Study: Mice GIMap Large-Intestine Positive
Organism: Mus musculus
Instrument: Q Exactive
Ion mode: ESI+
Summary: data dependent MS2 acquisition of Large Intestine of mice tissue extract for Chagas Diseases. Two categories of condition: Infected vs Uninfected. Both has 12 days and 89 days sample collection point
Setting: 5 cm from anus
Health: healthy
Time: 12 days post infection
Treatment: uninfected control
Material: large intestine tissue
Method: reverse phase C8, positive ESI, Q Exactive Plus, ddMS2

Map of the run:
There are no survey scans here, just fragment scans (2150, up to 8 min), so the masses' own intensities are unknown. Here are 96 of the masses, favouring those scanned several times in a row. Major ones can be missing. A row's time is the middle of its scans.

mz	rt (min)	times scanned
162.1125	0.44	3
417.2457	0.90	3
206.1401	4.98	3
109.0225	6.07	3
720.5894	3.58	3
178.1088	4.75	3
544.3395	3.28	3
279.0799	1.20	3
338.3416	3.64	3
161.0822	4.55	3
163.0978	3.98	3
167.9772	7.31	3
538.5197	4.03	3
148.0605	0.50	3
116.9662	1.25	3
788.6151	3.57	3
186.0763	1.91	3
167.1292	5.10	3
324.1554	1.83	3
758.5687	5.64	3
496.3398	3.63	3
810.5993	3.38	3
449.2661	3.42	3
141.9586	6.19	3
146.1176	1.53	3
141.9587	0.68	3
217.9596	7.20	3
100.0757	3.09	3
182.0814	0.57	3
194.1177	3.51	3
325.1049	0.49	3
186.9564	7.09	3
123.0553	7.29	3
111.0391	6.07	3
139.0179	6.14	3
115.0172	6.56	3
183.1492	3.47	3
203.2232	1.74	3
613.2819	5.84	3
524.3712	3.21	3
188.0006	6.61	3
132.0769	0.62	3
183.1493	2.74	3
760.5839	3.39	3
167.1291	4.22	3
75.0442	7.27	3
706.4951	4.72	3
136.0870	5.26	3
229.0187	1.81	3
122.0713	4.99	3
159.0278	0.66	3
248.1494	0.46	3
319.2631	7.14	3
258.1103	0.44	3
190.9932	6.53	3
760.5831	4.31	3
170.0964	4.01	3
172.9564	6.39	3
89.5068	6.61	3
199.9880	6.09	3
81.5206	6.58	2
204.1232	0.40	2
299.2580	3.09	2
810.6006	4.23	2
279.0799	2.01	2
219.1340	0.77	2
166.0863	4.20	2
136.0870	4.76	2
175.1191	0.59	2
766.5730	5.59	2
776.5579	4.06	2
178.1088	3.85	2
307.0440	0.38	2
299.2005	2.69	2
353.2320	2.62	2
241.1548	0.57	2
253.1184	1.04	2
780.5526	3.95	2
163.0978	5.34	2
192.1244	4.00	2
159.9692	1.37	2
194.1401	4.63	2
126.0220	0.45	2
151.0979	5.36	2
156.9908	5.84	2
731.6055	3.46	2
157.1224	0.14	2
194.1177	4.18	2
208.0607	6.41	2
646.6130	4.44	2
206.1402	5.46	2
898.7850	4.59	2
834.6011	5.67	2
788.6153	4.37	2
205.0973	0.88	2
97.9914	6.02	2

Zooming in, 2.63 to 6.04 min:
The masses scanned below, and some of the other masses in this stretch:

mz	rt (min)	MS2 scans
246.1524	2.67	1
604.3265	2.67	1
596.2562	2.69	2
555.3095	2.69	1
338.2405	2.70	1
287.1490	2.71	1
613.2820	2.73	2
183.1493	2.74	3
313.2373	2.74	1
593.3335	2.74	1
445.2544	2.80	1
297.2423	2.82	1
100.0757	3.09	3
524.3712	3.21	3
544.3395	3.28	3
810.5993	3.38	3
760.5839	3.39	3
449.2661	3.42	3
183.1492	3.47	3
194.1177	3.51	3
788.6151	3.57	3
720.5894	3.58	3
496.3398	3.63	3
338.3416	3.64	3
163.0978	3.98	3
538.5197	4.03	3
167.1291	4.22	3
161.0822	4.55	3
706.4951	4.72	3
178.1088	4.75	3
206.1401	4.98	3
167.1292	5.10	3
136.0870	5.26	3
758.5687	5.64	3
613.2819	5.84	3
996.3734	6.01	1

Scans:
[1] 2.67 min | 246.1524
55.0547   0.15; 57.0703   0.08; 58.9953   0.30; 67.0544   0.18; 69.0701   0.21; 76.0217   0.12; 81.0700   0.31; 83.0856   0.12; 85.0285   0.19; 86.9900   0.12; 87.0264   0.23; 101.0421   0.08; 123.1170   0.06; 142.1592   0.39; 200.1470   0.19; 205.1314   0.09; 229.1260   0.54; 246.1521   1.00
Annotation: [M+H]+ of C12H23NO2S; best candidate, uncertain: 2-octyl-1,3-thiazolidine-4-carboxylic acid, CCCCCCCCC1NC(C(=O)O)CS1.
Possible structures for C12H23NO2S [M+H]+ (probability): 2-octyl-1,3-thiazolidine-4-carboxylic acid, CCCCCCCCC1NC(C(=O)O)CS1 (0.69); not listed (0.31)
Peak formulas, by exact mass: 246.1521: C12H24NO2S+ precursor; 229.1260: C12H21O2S+; 200.1470: C11H22NS+; 142.1592: C9H20N+; 123.1170: C9H15+; 101.0421: C5H9S+; 87.0264: C4H7S+; 86.9900: C3H3OS+; 85.0285: C4H5O2+; 83.0856: C6H11+; 81.0700: C6H9+; 76.0217: C2H6NS+; 69.0701: C5H9+; 67.0544: C5H7+; 58.9953: C2H3S+; 57.0703: C4H9+; 55.0547: C4H7+

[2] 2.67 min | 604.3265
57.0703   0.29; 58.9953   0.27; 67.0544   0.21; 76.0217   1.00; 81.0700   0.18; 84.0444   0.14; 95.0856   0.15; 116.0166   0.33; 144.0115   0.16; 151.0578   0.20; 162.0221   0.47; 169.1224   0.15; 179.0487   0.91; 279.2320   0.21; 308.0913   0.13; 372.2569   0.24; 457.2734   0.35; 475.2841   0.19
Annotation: C28H50N3O9S+; most likely C28H49N3O9S as [M+H]+. No structure assigned.
Peak formulas, by exact mass: 475.2841: C23H43N2O6S+; 457.2734: C23H41N2O5S+; 372.2569: C20H38NO3S+; 279.2320: C18H31O2+; 169.1224: C10H17O2+; 162.0221: C5H8NO3S+; 151.0578: C9H11S+; 144.0115: C5H6NO2S+; 116.0166: C4H6NOS+; 95.0856: C7H11+; 84.0444: C4H6NO+; 81.0700: C6H9+; 76.0217: C2H6NS+; 67.0544: C5H7+; 58.9953: C2H3S+; 57.0703: C4H9+

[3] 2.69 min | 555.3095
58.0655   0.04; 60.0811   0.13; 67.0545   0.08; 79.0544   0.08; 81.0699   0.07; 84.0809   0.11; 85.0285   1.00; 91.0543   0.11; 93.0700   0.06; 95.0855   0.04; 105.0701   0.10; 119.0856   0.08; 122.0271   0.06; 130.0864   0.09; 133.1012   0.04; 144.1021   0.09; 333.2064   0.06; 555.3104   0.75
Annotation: Formula candidates: C28H47N2O7S+, score 0.62. Under C28H47N2O7S+: peaks explained: 333.2064 C20H29O4+, 144.1021 C7H14NO2+, 130.0864 C6H12NO2+, 122.0271 C3H8NO2S+, 119.0856 C9H11+, 105.0701 C8H9+, 93.0700 C7H9+, 91.0543 C7H7+, 85.0285 C4H5O2+, 84.0809 C5H10N+, 81.0699 C6H9+, 79.0544 C6H7+, 67.0545 C5H7+, 60.0811 C3H10N+, 58.0655 C3H8N+. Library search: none.

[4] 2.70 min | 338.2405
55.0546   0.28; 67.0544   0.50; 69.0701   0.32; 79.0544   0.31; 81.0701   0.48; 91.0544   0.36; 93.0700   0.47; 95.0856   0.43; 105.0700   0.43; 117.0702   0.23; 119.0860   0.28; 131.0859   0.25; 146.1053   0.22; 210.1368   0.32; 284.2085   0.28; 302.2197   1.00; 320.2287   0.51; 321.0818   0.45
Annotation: Losses from the precursor: 2 H2O to 302.2197, 3 H2O to 284.2085. Fragments with one fitting formula: 131.0859 C10H11+, 119.0860 C9H11+, 117.0702 C9H9+, 105.0700 C8H9+, 95.0856 C7H11+, 93.0700 C7H9+, 91.0544 C7H7+, 81.0701 C6H9+, 79.0544 C6H7+, 69.0701 C5H9+, 67.0544 C5H7+, 55.0546 C4H7+. No confident formula. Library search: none.

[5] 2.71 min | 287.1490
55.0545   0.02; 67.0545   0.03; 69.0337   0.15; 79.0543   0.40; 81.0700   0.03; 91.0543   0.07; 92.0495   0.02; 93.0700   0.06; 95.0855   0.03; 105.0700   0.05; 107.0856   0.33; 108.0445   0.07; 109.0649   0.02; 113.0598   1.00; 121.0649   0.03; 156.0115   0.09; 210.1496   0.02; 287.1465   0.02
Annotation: C14H23O6+; most likely C14H22O6 as [M+H]+. No structure assigned.
Possible structures for C14H22O6 [M+H]+ (probability): C=C(C)C(=O)OCCOCCOCCOC(=O)C(=C)C (0.38); not listed (0.62)
Peak formulas, by exact mass: 287.1465: C14H23O6+ precursor; 113.0598: C6H9O2+; 107.0856: C8H11+; 105.0700: C8H9+; 93.0700: C7H9+; 91.0543: C7H7+; 79.0543: C6H7+; 69.0337: C4H5O+

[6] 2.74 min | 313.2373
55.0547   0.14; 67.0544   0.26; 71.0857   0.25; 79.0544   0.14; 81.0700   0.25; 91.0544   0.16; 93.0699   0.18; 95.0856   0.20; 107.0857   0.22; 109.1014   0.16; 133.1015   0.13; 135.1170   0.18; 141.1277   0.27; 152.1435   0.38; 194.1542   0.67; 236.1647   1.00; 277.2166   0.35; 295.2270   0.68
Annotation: The ion is C18H33O4+.
Peak formulas, by exact mass: 295.2270: C18H31O3+; 277.2166: C18H29O2+; 141.1277: C9H17O+; 135.1170: C10H15+; 133.1015: C10H13+; 109.1014: C8H13+; 107.0857: C8H11+; 95.0856: C7H11+; 93.0699: C7H9+; 91.0544: C7H7+; 81.0700: C6H9+; 79.0544: C6H7+; 71.0857: C5H11+; 67.0544: C5H7+; 55.0547: C4H7+

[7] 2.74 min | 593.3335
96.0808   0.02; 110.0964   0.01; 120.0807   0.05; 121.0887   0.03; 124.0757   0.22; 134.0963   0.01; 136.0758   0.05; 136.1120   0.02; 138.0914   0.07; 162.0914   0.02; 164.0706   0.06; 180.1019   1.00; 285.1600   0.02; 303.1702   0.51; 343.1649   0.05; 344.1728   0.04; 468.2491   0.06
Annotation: Likely Urobilinogen, CCC1=C(C)C(Cc2[nH]c(Cc3[nH]c(CC4NC(=O)C(C)=C4CC)c(C)c3CCC(=O)O)c(CCC(=O)O)c2C)NC1=O (C33H44N4O6, [M+H]+).
Possible structures for C33H44N4O6 [M+H]+ (probability): Urobilinogen, CCC1=C(C)C(Cc2[nH]c(Cc3[nH]c(CC4NC(=O)C(C)=C4CC)c(C)c3CCC(=O)O)c(CCC(=O)O)c2C)NC1=O (0.71); CCC1=C(C)C(Cc2[nH]c(Cc3[nH]c(CC4NC(=O)C(CC)=C4C)c(C)c3CCC(=O)O)c(CCC(=O)O)c2C)NC1=O (0.06); not listed (0.23)
Peak formulas, by exact mass: 468.2491: C26H34N3O5+; 343.1649: C19H23N2O4+; 303.1702: C17H23N2O3+; 180.1019: C10H14NO2+; 164.0706: C9H10NO2+; 138.0914: C8H12NO+; 136.0758: C8H10NO+; 124.0757: C7H10NO+; 120.0807: C8H10N+

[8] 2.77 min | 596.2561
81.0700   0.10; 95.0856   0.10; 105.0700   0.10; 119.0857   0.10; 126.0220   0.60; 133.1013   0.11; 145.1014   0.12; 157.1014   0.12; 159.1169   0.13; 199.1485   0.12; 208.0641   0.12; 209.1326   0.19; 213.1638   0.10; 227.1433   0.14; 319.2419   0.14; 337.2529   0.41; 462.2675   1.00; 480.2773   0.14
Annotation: Ion formula probably C26H46NO10S2+.
Peak formulas, by exact mass: 337.2529: C24H33O+; 319.2419: C24H31+; 227.1433: C16H19O+; 213.1638: C16H21+; 209.1326: C16H17+; 208.0641: C7H14NO4S+; 199.1485: C15H19+; 159.1169: C12H15+; 157.1014: C12H13+; 145.1014: C11H13+; 133.1013: C10H13+; 126.0220: C2H8NO3S+; 119.0857: C9H11+; 105.0700: C8H9+; 95.0856: C7H11+; 81.0700: C6H9+

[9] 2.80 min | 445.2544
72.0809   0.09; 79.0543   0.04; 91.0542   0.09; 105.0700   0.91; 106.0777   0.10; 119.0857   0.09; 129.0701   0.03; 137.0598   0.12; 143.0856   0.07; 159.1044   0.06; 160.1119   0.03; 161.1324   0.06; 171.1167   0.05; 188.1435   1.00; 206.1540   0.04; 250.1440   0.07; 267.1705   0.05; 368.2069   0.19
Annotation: Ion formula probably C24H38NaO6+. Another ion of the same compound would help confirm this. Much of the strong signal is not assigned to this ion.

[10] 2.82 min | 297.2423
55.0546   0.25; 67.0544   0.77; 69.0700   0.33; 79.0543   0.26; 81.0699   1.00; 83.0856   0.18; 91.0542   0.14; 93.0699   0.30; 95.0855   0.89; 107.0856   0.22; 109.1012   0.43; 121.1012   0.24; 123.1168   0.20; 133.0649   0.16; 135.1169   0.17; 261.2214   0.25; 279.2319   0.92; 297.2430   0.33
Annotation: Tentatively the lipid FA 18:1;O2 (C18H34O4, [M+H-H2O]+).
Peak formulas, by exact mass: 297.2430: C18H33O3+ precursor; 279.2319: C18H31O2+; 261.2214: C18H29O+; 135.1169: C10H15+; 133.0649: C9H9O+; 123.1168: C9H15+; 121.1012: C9H13+; 109.1012: C8H13+; 107.0856: C8H11+; 95.0855: C7H11+; 93.0699: C7H9+; 91.0542: C7H7+; 83.0856: C6H11+; 81.0699: C6H9+; 79.0543: C6H7+; 69.0700: C5H9+; 67.0544: C5H7+; 55.0546: C4H7+

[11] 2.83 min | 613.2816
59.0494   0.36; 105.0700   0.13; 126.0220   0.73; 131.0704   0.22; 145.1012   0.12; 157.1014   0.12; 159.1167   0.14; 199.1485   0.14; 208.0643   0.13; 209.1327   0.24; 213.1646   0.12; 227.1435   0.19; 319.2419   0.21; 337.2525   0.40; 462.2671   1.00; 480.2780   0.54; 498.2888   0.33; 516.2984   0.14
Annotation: The ion is C26H49N2O10S2+.
Peak formulas, by exact mass: 516.2984: C26H46NO7S+; 227.1435: C16H19O+; 213.1646: C16H21+; 208.0643: C7H14NO4S+; 199.1485: C15H19+; 159.1167: C12H15+; 157.1014: C12H13+; 145.1012: C11H13+; 131.0704: C6H11O3+; 126.0220: C2H8NO3S+; 105.0700: C8H9+; 59.0494: C3H7O+

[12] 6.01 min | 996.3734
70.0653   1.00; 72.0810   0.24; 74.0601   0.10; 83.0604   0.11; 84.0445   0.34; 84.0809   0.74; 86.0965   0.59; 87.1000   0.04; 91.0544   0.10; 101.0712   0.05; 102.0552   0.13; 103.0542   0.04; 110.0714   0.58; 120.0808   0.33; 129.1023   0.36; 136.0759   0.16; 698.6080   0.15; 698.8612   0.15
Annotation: Fragments with one fitting formula: 136.0759 C8H10NO+, 129.1023 C6H13N2O+, 120.0808 C8H10N+, 110.0714 C5H8N3+, 102.0552 C4H8NO2+, 101.0712 C4H9N2O+, 91.0544 C7H7+, 86.0965 C5H12N+, 84.0809 C5H10N+, 84.0445 C4H6NO+, 83.0604 C4H7N2+, 74.0601 C3H8NO+, 72.0810 C4H10N+, 70.0653 C4H8N+. No confident formula. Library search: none.

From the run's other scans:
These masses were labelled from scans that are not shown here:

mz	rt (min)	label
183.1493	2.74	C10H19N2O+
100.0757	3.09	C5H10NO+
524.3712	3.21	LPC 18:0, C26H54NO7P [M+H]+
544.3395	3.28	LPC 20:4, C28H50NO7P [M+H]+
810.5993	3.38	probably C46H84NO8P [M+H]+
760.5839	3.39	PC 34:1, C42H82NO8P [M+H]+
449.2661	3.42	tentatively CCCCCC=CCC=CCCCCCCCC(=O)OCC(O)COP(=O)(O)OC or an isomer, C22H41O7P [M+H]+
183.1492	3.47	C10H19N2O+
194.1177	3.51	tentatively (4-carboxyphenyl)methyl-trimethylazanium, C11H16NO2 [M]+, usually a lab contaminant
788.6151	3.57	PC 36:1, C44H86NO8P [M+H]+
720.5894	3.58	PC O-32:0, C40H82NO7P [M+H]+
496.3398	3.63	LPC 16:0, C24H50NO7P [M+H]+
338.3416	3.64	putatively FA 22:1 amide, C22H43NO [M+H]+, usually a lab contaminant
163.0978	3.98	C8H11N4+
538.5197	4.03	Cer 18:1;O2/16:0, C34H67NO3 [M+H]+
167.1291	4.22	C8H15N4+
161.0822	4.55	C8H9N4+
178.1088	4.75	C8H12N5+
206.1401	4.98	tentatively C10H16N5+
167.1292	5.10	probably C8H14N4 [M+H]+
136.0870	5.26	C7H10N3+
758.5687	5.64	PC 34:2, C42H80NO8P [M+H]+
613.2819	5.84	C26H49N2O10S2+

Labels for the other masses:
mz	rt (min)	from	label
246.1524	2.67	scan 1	tentatively 2-octyl-1,3-thiazolidine-4-carboxylic acid, C12H23NO2S [M+H]+
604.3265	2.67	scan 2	probably C28H49N3O9S [M+H]+
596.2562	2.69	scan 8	tentatively C26H46NO10S2+
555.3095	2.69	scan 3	unknown
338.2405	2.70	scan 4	unknown
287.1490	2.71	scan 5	probably C14H22O6 [M+H]+
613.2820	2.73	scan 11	C26H49N2O10S2+
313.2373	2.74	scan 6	C18H33O4+
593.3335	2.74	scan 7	likely Urobilinogen, C33H44N4O6 [M+H]+
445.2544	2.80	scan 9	tentatively C24H38NaO6+ (the spectrum may be mixed)
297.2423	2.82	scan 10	tentatively FA 18:1;O2, C18H34O4 [M+H-H2O]+
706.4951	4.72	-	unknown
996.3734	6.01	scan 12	unknown